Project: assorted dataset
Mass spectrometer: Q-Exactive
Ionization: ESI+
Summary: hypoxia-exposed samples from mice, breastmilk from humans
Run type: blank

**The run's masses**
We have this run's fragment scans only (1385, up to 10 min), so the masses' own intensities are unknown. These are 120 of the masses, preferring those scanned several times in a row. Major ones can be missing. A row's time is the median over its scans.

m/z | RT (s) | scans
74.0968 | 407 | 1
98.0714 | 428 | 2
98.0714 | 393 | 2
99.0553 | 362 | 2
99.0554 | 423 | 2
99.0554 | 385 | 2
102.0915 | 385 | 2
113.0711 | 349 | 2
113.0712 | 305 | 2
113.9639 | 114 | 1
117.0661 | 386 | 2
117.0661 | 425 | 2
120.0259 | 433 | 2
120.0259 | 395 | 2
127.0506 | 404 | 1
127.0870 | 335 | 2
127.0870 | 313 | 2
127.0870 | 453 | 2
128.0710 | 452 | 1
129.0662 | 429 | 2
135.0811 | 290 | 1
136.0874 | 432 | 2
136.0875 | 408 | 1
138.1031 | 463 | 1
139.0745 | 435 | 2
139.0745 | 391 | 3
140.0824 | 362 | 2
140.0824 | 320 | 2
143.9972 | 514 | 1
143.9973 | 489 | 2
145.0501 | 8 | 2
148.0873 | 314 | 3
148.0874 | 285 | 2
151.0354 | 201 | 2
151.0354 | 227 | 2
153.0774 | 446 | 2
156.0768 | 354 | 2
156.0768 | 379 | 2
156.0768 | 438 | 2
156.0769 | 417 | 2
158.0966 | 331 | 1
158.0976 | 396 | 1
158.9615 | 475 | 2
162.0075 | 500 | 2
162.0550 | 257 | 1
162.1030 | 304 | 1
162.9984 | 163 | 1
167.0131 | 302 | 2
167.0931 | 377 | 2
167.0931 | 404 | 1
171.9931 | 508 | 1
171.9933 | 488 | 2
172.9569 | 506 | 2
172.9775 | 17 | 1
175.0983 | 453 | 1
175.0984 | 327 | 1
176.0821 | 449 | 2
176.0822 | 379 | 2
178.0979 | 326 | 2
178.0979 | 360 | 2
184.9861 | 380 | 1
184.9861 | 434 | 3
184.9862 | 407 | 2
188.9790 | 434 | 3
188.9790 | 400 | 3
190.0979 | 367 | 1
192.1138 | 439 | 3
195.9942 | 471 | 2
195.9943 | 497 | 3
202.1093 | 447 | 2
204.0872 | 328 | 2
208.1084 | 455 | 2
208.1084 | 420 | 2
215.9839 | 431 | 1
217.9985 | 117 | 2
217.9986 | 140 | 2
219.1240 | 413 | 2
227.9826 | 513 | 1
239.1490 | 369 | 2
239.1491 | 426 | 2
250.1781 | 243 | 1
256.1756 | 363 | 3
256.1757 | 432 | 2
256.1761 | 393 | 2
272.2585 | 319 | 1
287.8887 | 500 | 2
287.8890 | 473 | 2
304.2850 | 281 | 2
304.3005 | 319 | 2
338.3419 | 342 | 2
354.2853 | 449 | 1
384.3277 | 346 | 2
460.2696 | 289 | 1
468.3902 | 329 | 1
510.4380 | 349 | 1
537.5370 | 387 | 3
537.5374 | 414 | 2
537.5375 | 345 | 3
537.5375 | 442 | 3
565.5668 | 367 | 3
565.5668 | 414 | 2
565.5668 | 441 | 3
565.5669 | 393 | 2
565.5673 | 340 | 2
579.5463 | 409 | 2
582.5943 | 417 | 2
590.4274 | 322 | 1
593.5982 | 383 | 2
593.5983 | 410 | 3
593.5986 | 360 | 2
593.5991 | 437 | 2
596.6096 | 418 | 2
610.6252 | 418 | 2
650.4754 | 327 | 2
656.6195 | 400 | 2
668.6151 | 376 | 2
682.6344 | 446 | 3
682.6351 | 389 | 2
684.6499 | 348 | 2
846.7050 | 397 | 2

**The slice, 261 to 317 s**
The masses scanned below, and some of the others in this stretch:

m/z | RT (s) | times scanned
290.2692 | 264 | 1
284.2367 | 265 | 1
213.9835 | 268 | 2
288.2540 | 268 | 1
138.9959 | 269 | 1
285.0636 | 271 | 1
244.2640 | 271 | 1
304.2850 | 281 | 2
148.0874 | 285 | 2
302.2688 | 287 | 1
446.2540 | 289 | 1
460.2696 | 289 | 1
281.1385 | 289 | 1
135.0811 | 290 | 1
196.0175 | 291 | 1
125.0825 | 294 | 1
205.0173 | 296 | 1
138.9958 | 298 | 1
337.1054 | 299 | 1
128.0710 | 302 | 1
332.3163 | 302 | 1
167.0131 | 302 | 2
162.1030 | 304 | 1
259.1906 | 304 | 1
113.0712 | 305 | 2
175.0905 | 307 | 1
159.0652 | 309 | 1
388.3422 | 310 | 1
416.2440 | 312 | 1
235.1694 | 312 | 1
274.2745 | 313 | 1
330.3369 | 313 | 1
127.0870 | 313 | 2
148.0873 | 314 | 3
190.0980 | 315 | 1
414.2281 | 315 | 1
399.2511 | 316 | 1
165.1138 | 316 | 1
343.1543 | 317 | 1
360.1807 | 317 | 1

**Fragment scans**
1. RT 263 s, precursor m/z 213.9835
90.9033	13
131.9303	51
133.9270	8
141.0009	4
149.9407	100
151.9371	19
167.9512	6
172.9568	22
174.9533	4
Likely inorganic or metal-containing ion. (p = 0.80)

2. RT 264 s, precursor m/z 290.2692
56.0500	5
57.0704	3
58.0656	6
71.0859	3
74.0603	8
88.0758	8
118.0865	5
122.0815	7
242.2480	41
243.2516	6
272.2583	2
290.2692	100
C16H36NO3+; most likely C16H35NO3 as [M+H]+. No structure assigned. (p = 0.90). Class: Organonitrogen compounds.
Peak formulas, by exact mass: 290.2692: precursor | 272.2583: C16H34NO2+ (H2O lost) | 242.2480: C15H32NO+ (CH4O2 lost) | 122.0815: C4H12NO3+ (C12H24 lost) | 118.0865: C5H12NO2+ (C11H24O lost) | 88.0758: C4H10NO+ | 74.0603: C3H8NO+ | 71.0859: C5H11+ | 58.0656: C3H8N+ | 57.0704: C4H9+ | 56.0500: C3H6N+
Possible structures for C16H35NO3 [M+H]+ (probability): N,N-bis(2-hydroxyethyl)dodecan-1-amine oxide, CCCCCCCCCCCC[N+]([O-])(CCO)CCO 49% | something else 51%

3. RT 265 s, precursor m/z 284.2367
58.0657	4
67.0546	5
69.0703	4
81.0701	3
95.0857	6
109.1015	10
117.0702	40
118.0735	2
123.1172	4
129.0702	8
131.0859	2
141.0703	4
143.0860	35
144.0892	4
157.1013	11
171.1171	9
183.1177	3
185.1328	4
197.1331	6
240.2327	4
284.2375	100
Composition C20H30N+; not identified further. (p = 1.00).
Peak formulas, by exact mass: 284.2375: precursor | 197.1331: C15H17+ (C5H13N lost) | 185.1328: C14H17+ (C6H13N lost) | 183.1177: C14H15+ (C6H15N lost) | 171.1171: C13H15+ (C7H15N lost) | 157.1013: C12H13+ (C8H17N lost) | 143.0860: C11H11+ (C9H19N lost) | 141.0703: C11H9+ (C9H21N lost) | 131.0859: C10H11+ (C10H19N lost) | 129.0702: C10H9+ (C10H21N lost) | 123.1172: C9H15+ (C11H15N lost) | 117.0702: C9H9+ (C11H21N lost) | 109.1015: C8H13+ (C12H17N lost) | 95.0857: C7H11+ (C13H19N lost) | 81.0701: C6H9+ | 69.0703: C5H9+ | 67.0546: C5H7+ | 58.0657: C3H8N+

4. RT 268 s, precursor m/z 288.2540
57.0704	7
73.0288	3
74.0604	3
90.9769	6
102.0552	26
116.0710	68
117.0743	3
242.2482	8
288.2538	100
[M+H]+ of C16H33NO3; probably 2-(dodecylamino)-3-hydroxybutanoic acid, CCCCCCCCCCCCNC(C(=O)O)C(C)O or a near isomer. (p = 0.78).
Peak formulas, by exact mass: 288.2538: precursor | 242.2482: C15H32NO+ (CH2O2 lost) | 116.0710: C5H10NO2+ (C11H24O lost) | 102.0552: C4H8NO2+ (C12H26O lost) | 74.0604: C3H8NO+ | 73.0288: C3H5O2+ | 57.0704: C4H9+
Possible structures for C16H33NO3 [M+H]+ (probability): 2-(dodecylamino)-3-hydroxybutanoic acid, CCCCCCCCCCCCNC(C(=O)O)C(C)O 34% | 3-[2-hydroxydodecyl(methyl)amino]propanoic acid, CCCCCCCCCCC(O)CN(C)CCC(=O)O 6% | something else 60%

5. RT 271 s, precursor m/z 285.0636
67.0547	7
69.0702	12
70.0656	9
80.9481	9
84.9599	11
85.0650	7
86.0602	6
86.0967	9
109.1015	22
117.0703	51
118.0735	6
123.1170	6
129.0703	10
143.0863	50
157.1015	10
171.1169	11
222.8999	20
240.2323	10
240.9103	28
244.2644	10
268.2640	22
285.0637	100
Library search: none. Formula: undetermined. Small ions: 129.0703 C10H9+, 117.0703 C9H9+, 109.1015 C8H13+, 86.0602 C4H8NO+, 85.0650 C5H9O+, 70.0656 C4H8N+, 69.0702 C5H9+, 67.0547 C5H7+. Possible markers: 70.0656 (proline immonium).

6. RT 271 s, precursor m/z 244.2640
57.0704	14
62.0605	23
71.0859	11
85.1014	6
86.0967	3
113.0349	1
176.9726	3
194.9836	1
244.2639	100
C15H34NO+; most likely C15H33NO as [M+H]+. No structure assigned. (p = 0.98).
Peak formulas, by exact mass: 244.2639: precursor | 86.0967: C5H12N+ (C10H22O lost) | 85.1014: C6H13+ (C9H21NO lost) | 71.0859: C5H11+ (C10H23NO lost) | 62.0605: C2H8NO+ (C13H26 lost) | 57.0704: C4H9+ (C11H25NO lost)
Possible structures for C15H33NO [M+H]+ (probability): 2-(tridecan-2-ylamino)ethanol, CCCCCCCCCCCC(C)NCCO 16% | something else 84%

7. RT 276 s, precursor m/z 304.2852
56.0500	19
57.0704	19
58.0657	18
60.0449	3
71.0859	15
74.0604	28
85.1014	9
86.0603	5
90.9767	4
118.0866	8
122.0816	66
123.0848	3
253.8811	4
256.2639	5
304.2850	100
Tentatively N,N-bis(2-hydroxyethyl)tridecan-1-amine oxide, CCCCCCCCCCCCC[N+]([O-])(CCO)CCO or a related isomer (C17H37NO3, [M+H]+). (p = 0.51).
Peak formulas, by exact mass: 304.2850: precursor | 256.2639: C16H34NO+ (CH4O2 lost) | 122.0816: C4H12NO3+ (C13H26 lost) | 118.0866: C5H12NO2+ (C12H26O lost) | 86.0603: C4H8NO+ | 85.1014: C6H13+ | 74.0604: C3H8NO+ | 71.0859: C5H11+ | 60.0449: C2H6NO+ | 58.0657: C3H8N+ | 57.0704: C4H9+ | 56.0500: C3H6N+

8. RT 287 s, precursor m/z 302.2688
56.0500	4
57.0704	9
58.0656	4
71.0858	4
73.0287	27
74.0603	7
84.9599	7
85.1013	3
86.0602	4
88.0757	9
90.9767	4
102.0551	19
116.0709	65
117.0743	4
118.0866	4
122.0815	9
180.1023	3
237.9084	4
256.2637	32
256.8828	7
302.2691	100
Composition C17H36NO3+; not identified further. (p = 0.98).
Peak formulas, by exact mass: 302.2691: precursor | 256.2637: C16H34NO+ (CH2O2 lost) | 122.0815: C4H12NO3+ (C13H24 lost) | 118.0866: C5H12NO2+ (C12H24O lost) | 116.0709: C5H10NO2+ (C12H26O lost) | 102.0551: C4H8NO2+ | 88.0757: C4H10NO+ | 86.0602: C4H8NO+ | 85.1013: C6H13+ | 74.0603: C3H8NO+ | 73.0287: C3H5O2+ | 71.0858: C5H11+ | 58.0656: C3H8N+ | 57.0704: C4H9+ | 56.0500: C3H6N+

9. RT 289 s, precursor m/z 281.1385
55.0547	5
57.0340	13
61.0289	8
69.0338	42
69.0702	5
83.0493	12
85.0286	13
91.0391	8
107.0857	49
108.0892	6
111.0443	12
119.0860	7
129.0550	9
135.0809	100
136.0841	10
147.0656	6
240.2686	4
Composition C15H21O5+; not identified further. (p = 1.00).
Peak formulas, by exact mass: 147.0656: C6H11O4+ (C9H10O lost) | 135.0809: C9H11O+ (C6H10O4 lost) | 129.0550: C6H9O3+ (C9H12O2 lost) | 119.0860: C9H11+ (C6H10O5 lost) | 111.0443: C6H7O2+ (C9H14O3 lost) | 107.0857: C8H11+ (C7H10O5 lost) | 91.0391: C3H7O3+ (C12H14O2 lost) | 85.0286: C4H5O2+ (C11H16O3 lost) | 83.0493: C5H7O+ (C10H14O4 lost) | 69.0702: C5H9+ | 69.0338: C4H5O+ | 61.0289: C2H5O2+ | 57.0340: C3H5O+ | 55.0547: C4H7+
Possible structures for C15H22O6 [M+H-H2O]+ (probability): Cc1ccc(C2OC(CO)C(O)C(C(O)CO)O2)cc1C 27% | Cc1ccc(C2OCC(O)C(C(O)C(O)CO)O2)cc1C 9% | Cc1ccc(C2OCC(O)C(C(O)C(O)CO)O2)c(C)c1 7% | something else 57%

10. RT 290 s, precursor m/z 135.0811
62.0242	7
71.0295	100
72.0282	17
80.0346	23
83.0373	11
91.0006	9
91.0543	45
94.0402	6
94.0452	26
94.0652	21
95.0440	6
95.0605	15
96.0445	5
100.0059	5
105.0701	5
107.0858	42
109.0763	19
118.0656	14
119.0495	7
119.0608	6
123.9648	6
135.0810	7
Tentative composition C9H11O+. Possibly formed in the source. Some main peaks are unassigned, so the spectrum may be mixed.

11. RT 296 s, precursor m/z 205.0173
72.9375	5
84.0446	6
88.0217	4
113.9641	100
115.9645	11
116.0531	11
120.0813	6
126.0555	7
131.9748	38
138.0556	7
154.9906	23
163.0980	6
Reads as iron adduct ion (FeC7H9N4+). (p = 0.64)

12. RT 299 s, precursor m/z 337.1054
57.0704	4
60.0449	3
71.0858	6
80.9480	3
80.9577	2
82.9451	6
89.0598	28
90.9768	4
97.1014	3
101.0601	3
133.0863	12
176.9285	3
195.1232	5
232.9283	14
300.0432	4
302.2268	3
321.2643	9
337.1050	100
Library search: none. Formula: undetermined. Small ions: 133.0863 C6H13O3+, 101.0601 C5H9O2+, 97.1014 C7H13+, 89.0598 C4H9O2+, 71.0858 C5H11+, 60.0449 C2H6NO+, 57.0704 C4H9+. Possible markers: 133.0863 (polyethylene glycol unit), 89.0598 (polyethylene glycol unit).

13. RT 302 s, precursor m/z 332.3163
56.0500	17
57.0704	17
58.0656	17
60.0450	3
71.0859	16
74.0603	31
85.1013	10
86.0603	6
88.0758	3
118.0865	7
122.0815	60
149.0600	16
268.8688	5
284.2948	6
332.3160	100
Composition C19H42NO3+; not identified further. (p = 0.95). Class: Organonitrogen compounds.
Peak formulas, by exact mass: 332.3160: precursor | 284.2948: C18H38NO+ (CH4O2 lost) | 122.0815: C4H12NO3+ | 118.0865: C5H12NO2+ | 88.0758: C4H10NO+ | 86.0603: C4H8NO+ | 85.1013: C6H13+ | 74.0603: C3H8NO+ | 71.0859: C5H11+ | 60.0450: C2H6NO+ | 58.0656: C3H8N+ | 57.0704: C4H9+ | 56.0500: C3H6N+
Possible structures for C19H42NO3 [M]+ (probability): CCCCCCCCCCCCCCC[N+](O)(CCO)CCO (in silico) 15% | something else 85%

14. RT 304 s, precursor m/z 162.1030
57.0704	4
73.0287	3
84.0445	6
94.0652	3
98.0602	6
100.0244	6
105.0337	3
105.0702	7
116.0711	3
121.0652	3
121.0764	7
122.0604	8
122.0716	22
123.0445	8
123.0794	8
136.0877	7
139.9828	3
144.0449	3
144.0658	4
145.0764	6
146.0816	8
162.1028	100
Tentative composition C9H12N3+.

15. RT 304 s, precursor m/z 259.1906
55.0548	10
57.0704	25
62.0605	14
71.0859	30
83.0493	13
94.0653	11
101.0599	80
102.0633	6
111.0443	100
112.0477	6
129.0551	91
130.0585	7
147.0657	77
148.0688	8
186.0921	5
[M+H]+ of C14H26O4; probably Mono(2-ethylhexyl) adipate, CCCCC(CC)COC(=O)CCCCC(=O)O or a near isomer. (p = 0.82). Class: Fatty Acyls.
Peak formulas, by exact mass: 147.0657: C6H11O4+ (C8H16 lost) | 129.0551: C6H9O3+ (C8H18O lost) | 111.0443: C6H7O2+ | 101.0599: C5H9O2+ (C9H18O2 lost) | 83.0493: C5H7O+ (C9H20O3 lost) | 71.0859: C5H11+ (C9H16O4 lost) | 57.0704: C4H9+ | 55.0548: C4H7+
Possible structures for C14H26O4 [M+H]+ (probability): Mono(2-ethylhexyl) adipate, CCCCC(CC)COC(=O)CCCCC(=O)O 40% | Diisobutyl adipate, CC(C)COC(=O)CCCCC(=O)OCC(C)C 4% | something else 56%

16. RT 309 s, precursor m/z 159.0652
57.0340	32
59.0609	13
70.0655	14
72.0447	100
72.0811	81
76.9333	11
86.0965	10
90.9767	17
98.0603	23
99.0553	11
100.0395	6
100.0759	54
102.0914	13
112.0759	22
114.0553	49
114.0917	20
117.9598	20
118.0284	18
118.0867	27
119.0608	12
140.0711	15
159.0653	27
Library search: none. Formula: undetermined. Small ions: 114.0553 C5H8NO2+, 100.0395 C4H6NO2+, 99.0553 C4H7N2O+, 98.0603 C5H8NO+, 57.0340 C3H5O+.

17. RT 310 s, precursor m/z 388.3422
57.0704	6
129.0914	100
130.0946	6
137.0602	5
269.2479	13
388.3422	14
Precursor ion composition C22H46NO4+; no structure assigned.
Peak formulas, by exact mass: 388.3422: precursor | 269.2479: C17H33O2+ (C5H13NO2 lost) | 137.0602: C8H9O2+ | 129.0914: C7H13O2+ | 57.0704: C4H9+

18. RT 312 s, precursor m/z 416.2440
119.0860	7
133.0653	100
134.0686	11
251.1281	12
C24H34NO5+; most likely C24H30O5 as [M+NH4]+. No structure assigned. (p = 0.92).
Peak formulas, by exact mass: 251.1281: C14H19O4+ (C10H15NO lost) | 133.0653: C9H9O+ | 119.0860: C9H11+

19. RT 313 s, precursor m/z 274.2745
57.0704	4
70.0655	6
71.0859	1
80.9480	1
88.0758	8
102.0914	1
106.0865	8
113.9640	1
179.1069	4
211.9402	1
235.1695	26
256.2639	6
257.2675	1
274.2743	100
Composition C16H36NO2+; not identified further. (p = 1.00). Class: Fatty Acyls.
Peak formulas, by exact mass: 274.2743: precursor | 256.2639: C16H34NO+ (H2O lost) | 71.0859: C5H11+ | 57.0704: C4H9+

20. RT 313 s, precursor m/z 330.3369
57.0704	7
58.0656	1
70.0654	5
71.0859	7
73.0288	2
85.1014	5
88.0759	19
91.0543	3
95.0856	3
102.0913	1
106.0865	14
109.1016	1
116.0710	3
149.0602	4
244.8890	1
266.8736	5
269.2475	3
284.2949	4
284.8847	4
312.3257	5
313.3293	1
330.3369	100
Composition C20H44NO2+; not identified further. (p = 1.00).
Peak formulas, by exact mass: 330.3369: precursor | 312.3257: C20H42NO+ (H2O lost) | 284.2949: C18H38NO+ (C2H6O lost) | 109.1016: C8H13+ | 95.0856: C7H11+ | 85.1014: C6H13+ | 73.0288: C3H5O2+ | 71.0859: C5H11+ | 57.0704: C4H9+

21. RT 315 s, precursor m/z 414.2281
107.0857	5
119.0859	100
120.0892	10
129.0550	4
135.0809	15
C24H32NO5+; most likely C24H28O5 as [M+NH4]+. No structure assigned. (p = 0.94).
Peak formulas, by exact mass: 135.0809: C9H11O+ | 129.0550: C6H9O3+ | 119.0859: C9H11+ | 107.0857: C8H11+

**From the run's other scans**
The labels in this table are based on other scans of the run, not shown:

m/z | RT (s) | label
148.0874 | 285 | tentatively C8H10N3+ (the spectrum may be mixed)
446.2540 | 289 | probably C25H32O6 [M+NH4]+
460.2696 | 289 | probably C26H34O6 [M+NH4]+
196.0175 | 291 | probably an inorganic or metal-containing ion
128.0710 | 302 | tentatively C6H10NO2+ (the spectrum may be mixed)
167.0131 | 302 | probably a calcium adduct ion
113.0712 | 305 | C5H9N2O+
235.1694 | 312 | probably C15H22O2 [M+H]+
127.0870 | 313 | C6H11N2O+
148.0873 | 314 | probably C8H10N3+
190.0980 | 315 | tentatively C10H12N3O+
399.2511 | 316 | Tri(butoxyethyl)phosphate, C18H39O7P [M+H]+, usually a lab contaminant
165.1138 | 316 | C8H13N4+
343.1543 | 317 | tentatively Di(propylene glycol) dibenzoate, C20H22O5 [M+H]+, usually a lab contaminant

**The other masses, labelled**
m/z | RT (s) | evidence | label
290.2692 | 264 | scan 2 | probably C16H35NO3 [M+H]+
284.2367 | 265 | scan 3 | C20H30N+
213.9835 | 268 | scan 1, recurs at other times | probably an inorganic or metal-containing ion (perhaps background, or a peak's tail)
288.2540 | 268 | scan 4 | likely 2-(dodecylamino)-3-hydroxybutanoic acid or an isomer, C16H33NO3 [M+H]+
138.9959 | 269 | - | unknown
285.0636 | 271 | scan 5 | unknown
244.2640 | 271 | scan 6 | probably C15H33NO [M+H]+
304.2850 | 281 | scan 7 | tentatively N,N-bis(2-hydroxyethyl)tridecan-1-amine oxide or an isomer, C17H37NO3 [M+H]+, usually a lab contaminant
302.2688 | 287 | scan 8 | C17H36NO3+
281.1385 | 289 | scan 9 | C15H21O5+
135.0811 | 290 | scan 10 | tentatively C9H11O+ (the spectrum may be mixed)
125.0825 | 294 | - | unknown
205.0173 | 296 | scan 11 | probably an iron adduct ion
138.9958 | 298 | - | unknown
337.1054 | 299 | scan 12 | unknown
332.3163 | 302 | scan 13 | C19H42NO3+
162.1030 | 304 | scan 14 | tentatively C9H12N3+
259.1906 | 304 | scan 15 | likely Mono(2-ethylhexyl) adipate or an isomer, C14H26O4 [M+H]+, usually a lab contaminant
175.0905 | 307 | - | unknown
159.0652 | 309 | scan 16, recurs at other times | unknown (perhaps background, or a peak's tail)
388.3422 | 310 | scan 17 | C22H46NO4+
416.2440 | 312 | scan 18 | probably C24H30O5 [M+NH4]+
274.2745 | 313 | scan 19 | C16H36NO2+
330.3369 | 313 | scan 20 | C20H44NO2+
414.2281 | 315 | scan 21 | probably C24H28O5 [M+NH4]+
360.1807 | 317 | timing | probably [M+NH4]+ of the molecule that gives 343.1543 (tentatively Di(propylene glycol) dibenzoate), usually a lab contaminant

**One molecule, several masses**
- At 317 s, 2 masses probably come from one molecule, tentatively Di(propylene glycol) dibenzoate (C20H22O5), usually a lab contaminant: 343.1543 [M+H]+ and 360.1807 [M+NH4]+.